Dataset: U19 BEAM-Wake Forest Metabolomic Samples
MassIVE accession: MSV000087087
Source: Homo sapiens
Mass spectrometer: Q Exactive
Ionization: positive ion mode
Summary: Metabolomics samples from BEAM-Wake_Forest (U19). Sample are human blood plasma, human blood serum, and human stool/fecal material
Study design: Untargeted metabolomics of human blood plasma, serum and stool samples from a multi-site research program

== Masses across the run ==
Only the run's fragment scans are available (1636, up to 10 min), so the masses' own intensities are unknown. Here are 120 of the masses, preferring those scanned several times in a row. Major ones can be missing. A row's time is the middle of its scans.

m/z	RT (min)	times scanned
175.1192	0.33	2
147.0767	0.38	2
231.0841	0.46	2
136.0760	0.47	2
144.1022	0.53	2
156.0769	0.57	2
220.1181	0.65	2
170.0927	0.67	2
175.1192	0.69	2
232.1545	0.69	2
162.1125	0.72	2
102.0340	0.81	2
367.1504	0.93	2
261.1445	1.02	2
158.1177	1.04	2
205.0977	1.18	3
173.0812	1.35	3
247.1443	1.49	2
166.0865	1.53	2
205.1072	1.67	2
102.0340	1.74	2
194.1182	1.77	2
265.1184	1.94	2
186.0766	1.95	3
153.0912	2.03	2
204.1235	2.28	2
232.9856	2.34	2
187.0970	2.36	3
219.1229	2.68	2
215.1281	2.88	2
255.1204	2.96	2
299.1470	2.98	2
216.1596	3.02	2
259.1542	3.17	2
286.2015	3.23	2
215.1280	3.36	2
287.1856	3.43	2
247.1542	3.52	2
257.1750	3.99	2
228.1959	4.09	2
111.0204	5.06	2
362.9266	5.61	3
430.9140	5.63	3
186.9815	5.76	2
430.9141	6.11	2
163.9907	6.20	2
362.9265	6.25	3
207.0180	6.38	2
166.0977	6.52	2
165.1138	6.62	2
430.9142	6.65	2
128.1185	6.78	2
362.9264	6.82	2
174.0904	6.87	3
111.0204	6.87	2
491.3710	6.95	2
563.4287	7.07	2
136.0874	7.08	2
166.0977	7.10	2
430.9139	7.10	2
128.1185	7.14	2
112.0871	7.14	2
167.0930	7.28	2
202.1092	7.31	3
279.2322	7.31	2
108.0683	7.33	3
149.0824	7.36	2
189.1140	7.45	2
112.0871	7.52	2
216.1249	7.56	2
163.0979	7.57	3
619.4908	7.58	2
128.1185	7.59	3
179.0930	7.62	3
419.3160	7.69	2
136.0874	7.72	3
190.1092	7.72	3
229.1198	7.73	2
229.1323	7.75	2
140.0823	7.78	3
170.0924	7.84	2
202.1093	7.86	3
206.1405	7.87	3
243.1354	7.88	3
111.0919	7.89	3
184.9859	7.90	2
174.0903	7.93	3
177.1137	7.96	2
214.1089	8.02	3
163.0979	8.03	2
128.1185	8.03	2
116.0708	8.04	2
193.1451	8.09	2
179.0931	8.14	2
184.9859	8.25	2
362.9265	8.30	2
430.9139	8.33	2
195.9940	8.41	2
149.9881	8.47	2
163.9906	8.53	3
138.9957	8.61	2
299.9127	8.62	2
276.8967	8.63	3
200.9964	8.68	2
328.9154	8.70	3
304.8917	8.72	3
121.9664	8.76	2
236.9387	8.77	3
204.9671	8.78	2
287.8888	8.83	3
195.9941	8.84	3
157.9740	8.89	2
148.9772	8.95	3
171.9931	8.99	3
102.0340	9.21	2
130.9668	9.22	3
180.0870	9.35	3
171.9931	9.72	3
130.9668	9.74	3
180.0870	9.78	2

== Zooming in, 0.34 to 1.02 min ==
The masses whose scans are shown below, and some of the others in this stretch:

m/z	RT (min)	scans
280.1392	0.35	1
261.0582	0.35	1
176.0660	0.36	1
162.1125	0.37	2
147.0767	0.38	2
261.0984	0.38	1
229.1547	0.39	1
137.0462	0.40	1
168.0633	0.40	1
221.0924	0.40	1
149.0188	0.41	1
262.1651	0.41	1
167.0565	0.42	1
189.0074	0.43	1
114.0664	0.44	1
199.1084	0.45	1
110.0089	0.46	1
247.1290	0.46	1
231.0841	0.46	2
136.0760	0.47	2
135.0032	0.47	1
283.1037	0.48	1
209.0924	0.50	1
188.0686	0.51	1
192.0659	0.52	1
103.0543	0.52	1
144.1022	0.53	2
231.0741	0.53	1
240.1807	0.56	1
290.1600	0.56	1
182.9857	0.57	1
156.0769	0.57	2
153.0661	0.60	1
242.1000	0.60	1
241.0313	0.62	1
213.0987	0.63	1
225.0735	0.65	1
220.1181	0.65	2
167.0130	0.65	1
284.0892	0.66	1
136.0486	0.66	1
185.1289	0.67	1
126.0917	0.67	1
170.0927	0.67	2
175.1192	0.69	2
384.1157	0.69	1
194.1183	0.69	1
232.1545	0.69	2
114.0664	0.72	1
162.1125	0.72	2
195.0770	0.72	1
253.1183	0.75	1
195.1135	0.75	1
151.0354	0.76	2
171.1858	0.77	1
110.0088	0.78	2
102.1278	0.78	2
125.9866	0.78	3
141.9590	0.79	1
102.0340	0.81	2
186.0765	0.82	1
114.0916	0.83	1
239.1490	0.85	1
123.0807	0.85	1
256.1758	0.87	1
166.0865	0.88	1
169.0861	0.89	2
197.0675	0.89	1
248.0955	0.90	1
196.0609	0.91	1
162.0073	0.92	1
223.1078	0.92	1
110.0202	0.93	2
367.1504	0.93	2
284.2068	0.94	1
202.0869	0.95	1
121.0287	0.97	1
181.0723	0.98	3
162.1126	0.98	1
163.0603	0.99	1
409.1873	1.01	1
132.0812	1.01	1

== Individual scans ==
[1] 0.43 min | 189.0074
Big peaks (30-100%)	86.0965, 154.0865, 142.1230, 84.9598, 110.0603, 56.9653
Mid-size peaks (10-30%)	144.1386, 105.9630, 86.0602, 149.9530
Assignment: Probably not a sample metabolite as such: calcium adduct ion, CaC5H9O5+. This scan alone may not settle the call.

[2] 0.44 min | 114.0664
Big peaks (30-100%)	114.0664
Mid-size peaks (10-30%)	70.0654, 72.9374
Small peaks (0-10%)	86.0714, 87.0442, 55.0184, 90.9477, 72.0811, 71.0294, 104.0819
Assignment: Mass differences fit CO to 86.0714. The ion is C4H8N3O+.

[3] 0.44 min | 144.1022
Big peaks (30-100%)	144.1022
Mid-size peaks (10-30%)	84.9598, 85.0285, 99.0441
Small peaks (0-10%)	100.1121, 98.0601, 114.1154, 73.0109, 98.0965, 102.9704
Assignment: Mass differences fit CO2 to 100.1121, C2H7N to 99.0441, C2H6O to 98.0601, C3H9N to 85.0285. Tentative composition C7H14NO2+.

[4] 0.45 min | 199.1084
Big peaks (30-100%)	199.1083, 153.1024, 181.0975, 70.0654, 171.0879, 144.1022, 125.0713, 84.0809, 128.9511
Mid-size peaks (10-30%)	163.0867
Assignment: Mass differences fit H2O to 181.0975, 2 H2O to 163.0867, CH2O2 to 153.1024, C5H7NO3 to 70.0654. Tentative composition C9H15N2O3+.

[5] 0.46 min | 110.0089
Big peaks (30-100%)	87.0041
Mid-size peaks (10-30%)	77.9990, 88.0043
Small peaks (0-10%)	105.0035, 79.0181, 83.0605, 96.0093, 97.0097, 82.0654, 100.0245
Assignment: Probably not a sample metabolite as such: magnesium adduct ion, MgC3H4NO2+.

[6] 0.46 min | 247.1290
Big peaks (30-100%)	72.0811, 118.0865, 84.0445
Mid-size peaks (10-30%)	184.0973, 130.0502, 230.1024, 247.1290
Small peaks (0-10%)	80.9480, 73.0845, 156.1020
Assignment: Mass differences fit NH3 to 230.1024, C5H7NO3 to 118.0865. Likely gamma-glutamylvaline, CC(C)C(NC(=O)CCC(N)C(=O)O)C(=O)O (C10H18N2O5, [M+H]+). Class: Carboxylic acids and derivatives.
Structure candidates for C10H18N2O5 [M+H]+, most likely first:
  70% gamma-glutamylvaline, CC(C)C(NC(=O)CCC(N)C(=O)O)C(=O)O
  4% 2-amino-5-[[(1S)-1-carboxybutyl]amino]-5-oxopentanoic acid, CCCC(NC(=O)CCC(N)C(=O)O)C(=O)O
  26% not listed

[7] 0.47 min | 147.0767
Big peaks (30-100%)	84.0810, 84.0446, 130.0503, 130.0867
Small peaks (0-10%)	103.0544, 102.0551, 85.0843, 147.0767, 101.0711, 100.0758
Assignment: Mass differences fit NH3 to 130.0503. Likely Glutamine, NC(=O)CCC(N)C(=O)O (C5H10N2O3, [M+H]+). Class: Carboxylic acids and derivatives.
Structure candidates for C5H10N2O3 [M+H]+, most likely first:
  88% Glutamine, NC(=O)CCC(N)C(=O)O
  12% not listed

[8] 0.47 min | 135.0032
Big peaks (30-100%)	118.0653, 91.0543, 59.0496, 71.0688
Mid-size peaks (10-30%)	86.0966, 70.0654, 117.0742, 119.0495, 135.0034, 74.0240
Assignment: Not annotated.

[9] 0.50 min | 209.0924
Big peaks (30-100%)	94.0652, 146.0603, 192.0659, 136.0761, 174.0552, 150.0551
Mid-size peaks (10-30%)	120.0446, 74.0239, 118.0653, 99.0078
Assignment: Putatively Kynurenine (C10H12N2O3, [M+H]+): c1cccc(N)c1C(=O)CC(N)C(=O)O

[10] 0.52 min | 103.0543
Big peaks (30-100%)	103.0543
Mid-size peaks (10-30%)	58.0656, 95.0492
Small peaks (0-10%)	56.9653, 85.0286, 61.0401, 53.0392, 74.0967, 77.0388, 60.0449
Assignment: The ion is C8H7+. This ion alone may not settle the call.

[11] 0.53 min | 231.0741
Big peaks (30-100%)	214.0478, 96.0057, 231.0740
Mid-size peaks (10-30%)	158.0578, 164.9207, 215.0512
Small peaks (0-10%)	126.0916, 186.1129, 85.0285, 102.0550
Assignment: Comes out with scan 9, and the two masses fit one molecule, C10H12N2O3, as [M+H]+ there and [M+Na]+ here. Mass differences fit NH3 to 214.0478. Likely Kynurenine, Nc1ccccc1C(=O)CC(N)C(=O)O (C10H12N2O3, [M+Na]+). Class: Organooxygen compounds.
Structure candidates for C10H12N2O3 [M+Na]+, most likely first:
  83% Kynurenine, Nc1ccccc1C(=O)CC(N)C(=O)O
  17% not listed

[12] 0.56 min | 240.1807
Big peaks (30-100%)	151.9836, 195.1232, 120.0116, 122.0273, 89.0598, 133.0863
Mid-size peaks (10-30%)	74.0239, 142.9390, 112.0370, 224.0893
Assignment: Mass differences fit C2H7N to 195.1232. Tentative composition C10H26NO5+.

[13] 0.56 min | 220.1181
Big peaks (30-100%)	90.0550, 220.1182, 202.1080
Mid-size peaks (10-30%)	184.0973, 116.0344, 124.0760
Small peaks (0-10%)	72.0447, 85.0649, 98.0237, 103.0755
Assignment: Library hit: pantothenic acid; C9H17NO5; [M+H]+; C(=O)(O)CCNC(=O)C(O)C(C)(C)CO.

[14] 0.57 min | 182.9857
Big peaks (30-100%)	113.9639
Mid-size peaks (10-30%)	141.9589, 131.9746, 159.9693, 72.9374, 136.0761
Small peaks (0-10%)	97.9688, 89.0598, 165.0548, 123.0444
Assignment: Reads as inorganic or metal-containing ion.

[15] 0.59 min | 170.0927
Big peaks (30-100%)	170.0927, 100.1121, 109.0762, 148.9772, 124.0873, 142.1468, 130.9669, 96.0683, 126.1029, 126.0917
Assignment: Mass differences fit CO2 to 126.1029, CH2O2 to 124.0873. The ion is C7H12N3O2+.

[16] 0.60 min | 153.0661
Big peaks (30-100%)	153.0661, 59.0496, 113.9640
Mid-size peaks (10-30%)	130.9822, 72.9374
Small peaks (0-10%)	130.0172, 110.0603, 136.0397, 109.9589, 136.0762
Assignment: Mass differences fit NH3 to 136.0397, HNCO to 110.0603. C7H9N2O2+; most likely C7H8N2O2 as [M+H]+. No structure assigned.

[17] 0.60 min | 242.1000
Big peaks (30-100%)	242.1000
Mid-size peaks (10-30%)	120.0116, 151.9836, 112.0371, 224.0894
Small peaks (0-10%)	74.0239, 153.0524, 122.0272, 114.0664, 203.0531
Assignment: Elutes with scan 13, and the two masses fit one molecule, C9H17NO5, as [M+H]+ there and [M+Na]+ here. So this ion is probably C9H17NNaO5+.

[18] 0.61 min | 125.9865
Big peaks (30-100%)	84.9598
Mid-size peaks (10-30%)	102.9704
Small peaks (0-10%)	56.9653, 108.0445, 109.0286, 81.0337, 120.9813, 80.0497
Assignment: Probably not a sample metabolite as such: calcium adduct ion, CaC3H4NO2+.

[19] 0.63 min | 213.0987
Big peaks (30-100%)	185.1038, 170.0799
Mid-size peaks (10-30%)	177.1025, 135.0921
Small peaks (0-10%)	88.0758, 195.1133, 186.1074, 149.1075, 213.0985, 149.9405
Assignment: Mass differences fit CO to 185.1038. [M+H]+ of C8H12N4O3; best candidate, uncertain: CN(C=O)c1c(N)n(C)c(=O)n(C)c1=O. Class: Diazines.
Structure candidates for C8H12N4O3 [M+H]+, most likely first:
  66% CN(C=O)c1c(N)n(C)c(=O)n(C)c1=O
  34% not listed

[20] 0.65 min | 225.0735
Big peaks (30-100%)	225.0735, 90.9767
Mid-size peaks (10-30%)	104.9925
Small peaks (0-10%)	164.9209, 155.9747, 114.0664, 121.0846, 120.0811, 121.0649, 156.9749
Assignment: Low-mass fragments fit 120.0811 C8H10N+, 114.0664 C4H8N3O+. Often a marker: 120.0811 (phenylalanine immonium); isomers are possible.

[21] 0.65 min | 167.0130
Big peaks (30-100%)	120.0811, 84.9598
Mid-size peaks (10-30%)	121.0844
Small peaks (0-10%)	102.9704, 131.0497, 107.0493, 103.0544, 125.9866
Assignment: Probably not a sample metabolite as such: calcium adduct ion, CaC5H7N2O2+. This scan alone may not settle the call.

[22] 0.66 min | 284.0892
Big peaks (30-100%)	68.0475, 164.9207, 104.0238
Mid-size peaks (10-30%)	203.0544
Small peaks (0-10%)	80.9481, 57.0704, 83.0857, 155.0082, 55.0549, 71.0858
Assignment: Tentative composition C14H15NNaO4+. This ion alone may not settle the call.

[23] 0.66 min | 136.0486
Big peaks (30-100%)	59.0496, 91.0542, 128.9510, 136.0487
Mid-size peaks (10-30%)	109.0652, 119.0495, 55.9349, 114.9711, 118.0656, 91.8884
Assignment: Tentative composition C4H7N3NaO+. This ion alone may not settle the call.

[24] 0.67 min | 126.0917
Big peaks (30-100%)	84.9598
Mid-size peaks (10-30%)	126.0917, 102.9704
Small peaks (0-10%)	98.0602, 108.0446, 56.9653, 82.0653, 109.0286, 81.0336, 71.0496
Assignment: The ion is C7H12NO+. May be an in-source fragment. Much of the strong signal is not assigned to this ion.

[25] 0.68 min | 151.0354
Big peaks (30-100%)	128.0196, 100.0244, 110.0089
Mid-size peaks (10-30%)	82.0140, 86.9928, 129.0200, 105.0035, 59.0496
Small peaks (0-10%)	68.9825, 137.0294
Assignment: Probably not a sample metabolite as such: magnesium adduct ion, MgC5H7N2O2+.

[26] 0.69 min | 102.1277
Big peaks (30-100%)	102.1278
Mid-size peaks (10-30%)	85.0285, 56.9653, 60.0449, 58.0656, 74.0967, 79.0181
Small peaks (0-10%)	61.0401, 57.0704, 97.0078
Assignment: Mass differences fit C2H4 to 74.0967, C2H7N to 57.0704. C6H16N+; most likely C6H15N as [M+H]+. No structure assigned.

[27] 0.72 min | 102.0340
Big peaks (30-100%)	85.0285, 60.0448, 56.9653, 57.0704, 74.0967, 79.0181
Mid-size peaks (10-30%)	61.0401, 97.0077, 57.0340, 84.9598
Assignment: Unknown.

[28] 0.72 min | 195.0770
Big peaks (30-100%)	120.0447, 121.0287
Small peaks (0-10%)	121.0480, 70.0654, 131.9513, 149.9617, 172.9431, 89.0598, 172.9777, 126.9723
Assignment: Mass differences fit C2H5NO2 to 120.0447. Likely 4-Aminohippuric acid, Nc1ccc(C(=O)NCC(=O)O)cc1 (C9H10N2O3, [M+H]+).
Structure candidates for C9H10N2O3 [M+H]+, most likely first:
  84% 4-Aminohippuric acid, Nc1ccc(C(=O)NCC(=O)O)cc1
  16% not listed

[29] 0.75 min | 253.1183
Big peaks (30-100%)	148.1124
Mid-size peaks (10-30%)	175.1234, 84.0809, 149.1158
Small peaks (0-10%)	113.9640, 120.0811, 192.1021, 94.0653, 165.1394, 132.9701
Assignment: Tentative composition C12H17N2O4+.

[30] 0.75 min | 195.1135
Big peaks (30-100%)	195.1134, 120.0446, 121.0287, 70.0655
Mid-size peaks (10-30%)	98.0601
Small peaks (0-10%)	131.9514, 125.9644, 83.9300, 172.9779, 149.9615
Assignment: Tentative composition C10H15N2O2+.
Structure candidates for C10H14N2O2 [M+H]+, most likely first:
  40% O=C1C2CCCN2C(=O)C2CCCN12
  60% not listed

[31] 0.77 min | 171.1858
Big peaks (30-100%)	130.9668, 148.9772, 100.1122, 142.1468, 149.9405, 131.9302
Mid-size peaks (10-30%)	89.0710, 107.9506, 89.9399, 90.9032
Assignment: C10H23N2+; most likely C10H22N2 as [M+H]+. No structure assigned. Much of the strong signal is not assigned to this ion.

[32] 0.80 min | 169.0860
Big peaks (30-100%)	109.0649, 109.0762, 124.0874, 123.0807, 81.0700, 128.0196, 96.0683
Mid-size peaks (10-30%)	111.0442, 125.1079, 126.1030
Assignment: Mass differences fit CH2O2 to 123.0807, C2H4O2 to 109.0649. Low-mass fragments fit 124.0874 C6H10N3+, 123.0807 C8H11O+, 109.0762 C6H9N2+, 109.0649 C7H9O+, 81.0700 C6H9+.

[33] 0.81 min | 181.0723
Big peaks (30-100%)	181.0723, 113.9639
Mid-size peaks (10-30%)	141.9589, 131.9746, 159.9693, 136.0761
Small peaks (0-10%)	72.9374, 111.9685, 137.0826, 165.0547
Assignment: The ion is C7H9N4O2+. Much of the strong signal is not assigned to this ion.

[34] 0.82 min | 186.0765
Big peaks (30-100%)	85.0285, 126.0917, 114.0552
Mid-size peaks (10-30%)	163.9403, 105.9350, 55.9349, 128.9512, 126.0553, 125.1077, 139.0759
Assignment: Mass differences fit C2H4O2 to 126.0553. Tentative composition C8H12NO4+. This ion alone may not settle the call.

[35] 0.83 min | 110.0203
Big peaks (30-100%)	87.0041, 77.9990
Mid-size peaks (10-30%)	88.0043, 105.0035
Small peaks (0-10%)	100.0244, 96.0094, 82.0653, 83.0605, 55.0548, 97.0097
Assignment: Reads as inorganic or metal-containing ion.

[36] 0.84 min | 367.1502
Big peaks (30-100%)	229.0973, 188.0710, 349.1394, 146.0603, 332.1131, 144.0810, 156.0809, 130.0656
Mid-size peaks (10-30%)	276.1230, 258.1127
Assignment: Mass differences fit H2O to 349.1394, H2O + NH3 to 332.1131. [M+H]+ of C17H22N2O7; probably 1-beta-D-Glucopyranosyl-L-tryptophan, NC(Cc1cn(C2OC(CO)C(O)C(O)C2O)c2ccccc12)C(=O)O or a near isomer.

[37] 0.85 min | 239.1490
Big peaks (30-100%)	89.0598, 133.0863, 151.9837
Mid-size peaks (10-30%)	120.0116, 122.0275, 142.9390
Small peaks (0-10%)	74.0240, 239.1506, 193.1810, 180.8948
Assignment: [M+H]+ of C10H22O6; best candidate, uncertain: pentaethylene glycol, OCCOCCOCCOCCOCCO.
Structure candidates for C10H22O6 [M+H]+, most likely first:
  68% pentaethylene glycol, OCCOCCOCCOCCOCCO
  32% not listed

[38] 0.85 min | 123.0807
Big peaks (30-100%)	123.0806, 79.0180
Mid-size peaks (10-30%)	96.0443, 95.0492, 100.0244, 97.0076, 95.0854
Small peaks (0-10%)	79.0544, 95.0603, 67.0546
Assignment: Mass differences fit CO to 95.0854, C2H4 to 95.0492. The ion is C8H11O+. May be an in-source fragment.

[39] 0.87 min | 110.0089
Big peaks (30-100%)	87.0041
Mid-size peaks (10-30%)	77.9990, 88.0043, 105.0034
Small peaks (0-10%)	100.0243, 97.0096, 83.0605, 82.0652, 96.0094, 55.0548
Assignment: Probably not a sample metabolite as such: magnesium adduct ion, MgC3H4NO2+.

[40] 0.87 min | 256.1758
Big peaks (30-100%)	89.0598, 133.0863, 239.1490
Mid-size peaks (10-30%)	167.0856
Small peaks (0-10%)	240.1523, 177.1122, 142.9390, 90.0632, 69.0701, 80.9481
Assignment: Appears at about the same time as scan 37, and the two masses fit one molecule, C10H22O6, as [M+H]+ there and [M+NH4]+ here. Mass differences fit NH3 to 239.1490. Likely pentaethylene glycol, OCCOCCOCCOCCOCCO (C10H22O6, [M+NH4]+). Class: Organooxygen compounds.
Structure candidates for C10H22O6 [M+NH4]+, most likely first:
  89% pentaethylene glycol, OCCOCCOCCOCCOCCO
  11% not listed

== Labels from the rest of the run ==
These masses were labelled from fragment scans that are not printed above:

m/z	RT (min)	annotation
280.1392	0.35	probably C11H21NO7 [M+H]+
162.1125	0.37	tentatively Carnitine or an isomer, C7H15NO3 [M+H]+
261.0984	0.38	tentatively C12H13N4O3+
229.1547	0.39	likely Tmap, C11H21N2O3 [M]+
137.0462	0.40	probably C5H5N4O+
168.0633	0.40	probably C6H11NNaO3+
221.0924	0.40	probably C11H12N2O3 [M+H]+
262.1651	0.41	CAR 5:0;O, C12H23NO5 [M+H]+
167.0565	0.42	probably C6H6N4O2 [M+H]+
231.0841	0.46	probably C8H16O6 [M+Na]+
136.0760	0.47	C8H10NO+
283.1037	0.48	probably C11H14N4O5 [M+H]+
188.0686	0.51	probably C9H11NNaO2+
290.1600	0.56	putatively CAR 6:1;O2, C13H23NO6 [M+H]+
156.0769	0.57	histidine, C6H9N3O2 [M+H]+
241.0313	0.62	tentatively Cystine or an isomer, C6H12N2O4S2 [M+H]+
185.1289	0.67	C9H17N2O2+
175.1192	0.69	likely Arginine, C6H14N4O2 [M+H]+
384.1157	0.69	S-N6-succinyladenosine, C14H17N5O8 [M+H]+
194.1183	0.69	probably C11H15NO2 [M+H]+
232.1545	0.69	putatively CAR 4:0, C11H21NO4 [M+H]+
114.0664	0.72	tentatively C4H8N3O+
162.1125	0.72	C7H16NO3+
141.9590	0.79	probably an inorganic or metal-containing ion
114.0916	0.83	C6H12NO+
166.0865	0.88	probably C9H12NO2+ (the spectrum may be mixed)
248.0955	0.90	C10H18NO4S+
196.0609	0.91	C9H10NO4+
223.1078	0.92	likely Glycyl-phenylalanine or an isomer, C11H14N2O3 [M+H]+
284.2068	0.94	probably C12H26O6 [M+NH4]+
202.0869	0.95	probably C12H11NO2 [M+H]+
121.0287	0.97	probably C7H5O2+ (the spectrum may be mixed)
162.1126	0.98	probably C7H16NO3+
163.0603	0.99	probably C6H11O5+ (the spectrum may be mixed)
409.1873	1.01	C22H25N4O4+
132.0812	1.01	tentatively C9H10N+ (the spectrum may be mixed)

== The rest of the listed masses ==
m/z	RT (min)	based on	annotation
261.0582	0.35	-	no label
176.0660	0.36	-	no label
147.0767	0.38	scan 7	likely Glutamine, C5H10N2O3 [M+H]+
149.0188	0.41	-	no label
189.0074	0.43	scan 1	probably a calcium adduct ion
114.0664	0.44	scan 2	probably C4H8N3O+
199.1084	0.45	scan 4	tentatively C9H15N2O3+
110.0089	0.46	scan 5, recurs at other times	probably a magnesium adduct ion (perhaps background, or a peak's tail)
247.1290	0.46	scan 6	likely gamma-glutamylvaline, C10H18N2O5 [M+H]+
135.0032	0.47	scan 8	no label
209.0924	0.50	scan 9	putatively Kynurenine, C10H12N2O3 [M+H]+
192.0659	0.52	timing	probably [M+H-NH3]+ of the molecule that gives 209.0924 (putatively Kynurenine)
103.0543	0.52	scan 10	probably C8H7+
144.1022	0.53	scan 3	tentatively C7H14NO2+
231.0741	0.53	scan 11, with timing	probably [M+Na]+ of the molecule that gives 209.0924 (putatively Kynurenine)
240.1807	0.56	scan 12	tentatively C10H26NO5+
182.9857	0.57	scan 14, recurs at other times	probably an inorganic or metal-containing ion (perhaps background, or a peak's tail)
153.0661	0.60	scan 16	probably C7H8N2O2 [M+H]+
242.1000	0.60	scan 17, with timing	probably [M+Na]+ of the molecule that gives 220.1181 (putatively pantothenic acid)
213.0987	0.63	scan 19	tentatively CN(C=O)c1c(N)n(C)c(=O)n(C)c1=O, C8H12N4O3 [M+H]+
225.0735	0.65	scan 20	no label
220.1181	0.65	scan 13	putatively pantothenic acid, C9H17NO5 [M+H]+
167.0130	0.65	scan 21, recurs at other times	probably a calcium adduct ion (perhaps background, or a peak's tail)
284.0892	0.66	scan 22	tentatively C14H15NNaO4+
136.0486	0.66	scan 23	tentatively C4H7N3NaO+
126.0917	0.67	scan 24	probably C7H12NO+ (the spectrum may be mixed)
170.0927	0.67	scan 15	probably C7H12N3O2+
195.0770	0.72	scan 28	likely 4-Aminohippuric acid, C9H10N2O3 [M+H]+
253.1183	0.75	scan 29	tentatively C12H17N2O4+
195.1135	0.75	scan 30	tentatively C10H15N2O2+
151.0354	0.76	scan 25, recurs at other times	probably a magnesium adduct ion (perhaps background, or a peak's tail)
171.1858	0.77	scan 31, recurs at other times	probably C10H22N2 [M+H]+ (the spectrum may be mixed) (perhaps background, or a peak's tail)
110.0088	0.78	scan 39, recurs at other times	probably a magnesium adduct ion (perhaps background, or a peak's tail)
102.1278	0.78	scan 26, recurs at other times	probably C6H15N [M+H]+ (perhaps background, or a peak's tail)
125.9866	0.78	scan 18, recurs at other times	probably a calcium adduct ion (perhaps background, or a peak's tail)
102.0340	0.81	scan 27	no label
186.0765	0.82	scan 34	tentatively C8H12NO4+
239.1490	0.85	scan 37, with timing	probably [M+H]+ of the molecule that gives 256.1758 (likely pentaethylene glycol), usually a lab contaminant
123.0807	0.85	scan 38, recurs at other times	probably C8H11O+ (perhaps background, or a peak's tail)
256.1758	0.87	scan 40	likely pentaethylene glycol, C10H22O6 [M+NH4]+, usually a lab contaminant
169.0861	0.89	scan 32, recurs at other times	no label (perhaps background, or a peak's tail)
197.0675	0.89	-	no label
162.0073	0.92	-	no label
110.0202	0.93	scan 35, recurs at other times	probably an inorganic or metal-containing ion (perhaps background, or a peak's tail)
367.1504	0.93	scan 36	likely 1-beta-D-Glucopyranosyl-L-tryptophan or an isomer, C17H22N2O7 [M+H]+
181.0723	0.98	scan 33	probably C7H9N4O2+ (the spectrum may be mixed)

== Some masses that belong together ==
- At 0.50 min, 3 masses probably come from one molecule, putatively Kynurenine (C10H12N2O3): 209.0924 [M+H]+, 231.0741 [M+Na]+ and 192.0659 [M+H-NH3]+.
- At 0.65 min, 2 masses probably come from one molecule, putatively pantothenic acid (C9H17NO5): 220.1181 [M+H]+ and 242.1000 [M+Na]+.
- At 0.87 min, 2 masses probably come from one molecule, likely pentaethylene glycol (C10H22O6), usually a lab contaminant: 256.1758 [M+NH4]+ and 239.1490 [M+H]+.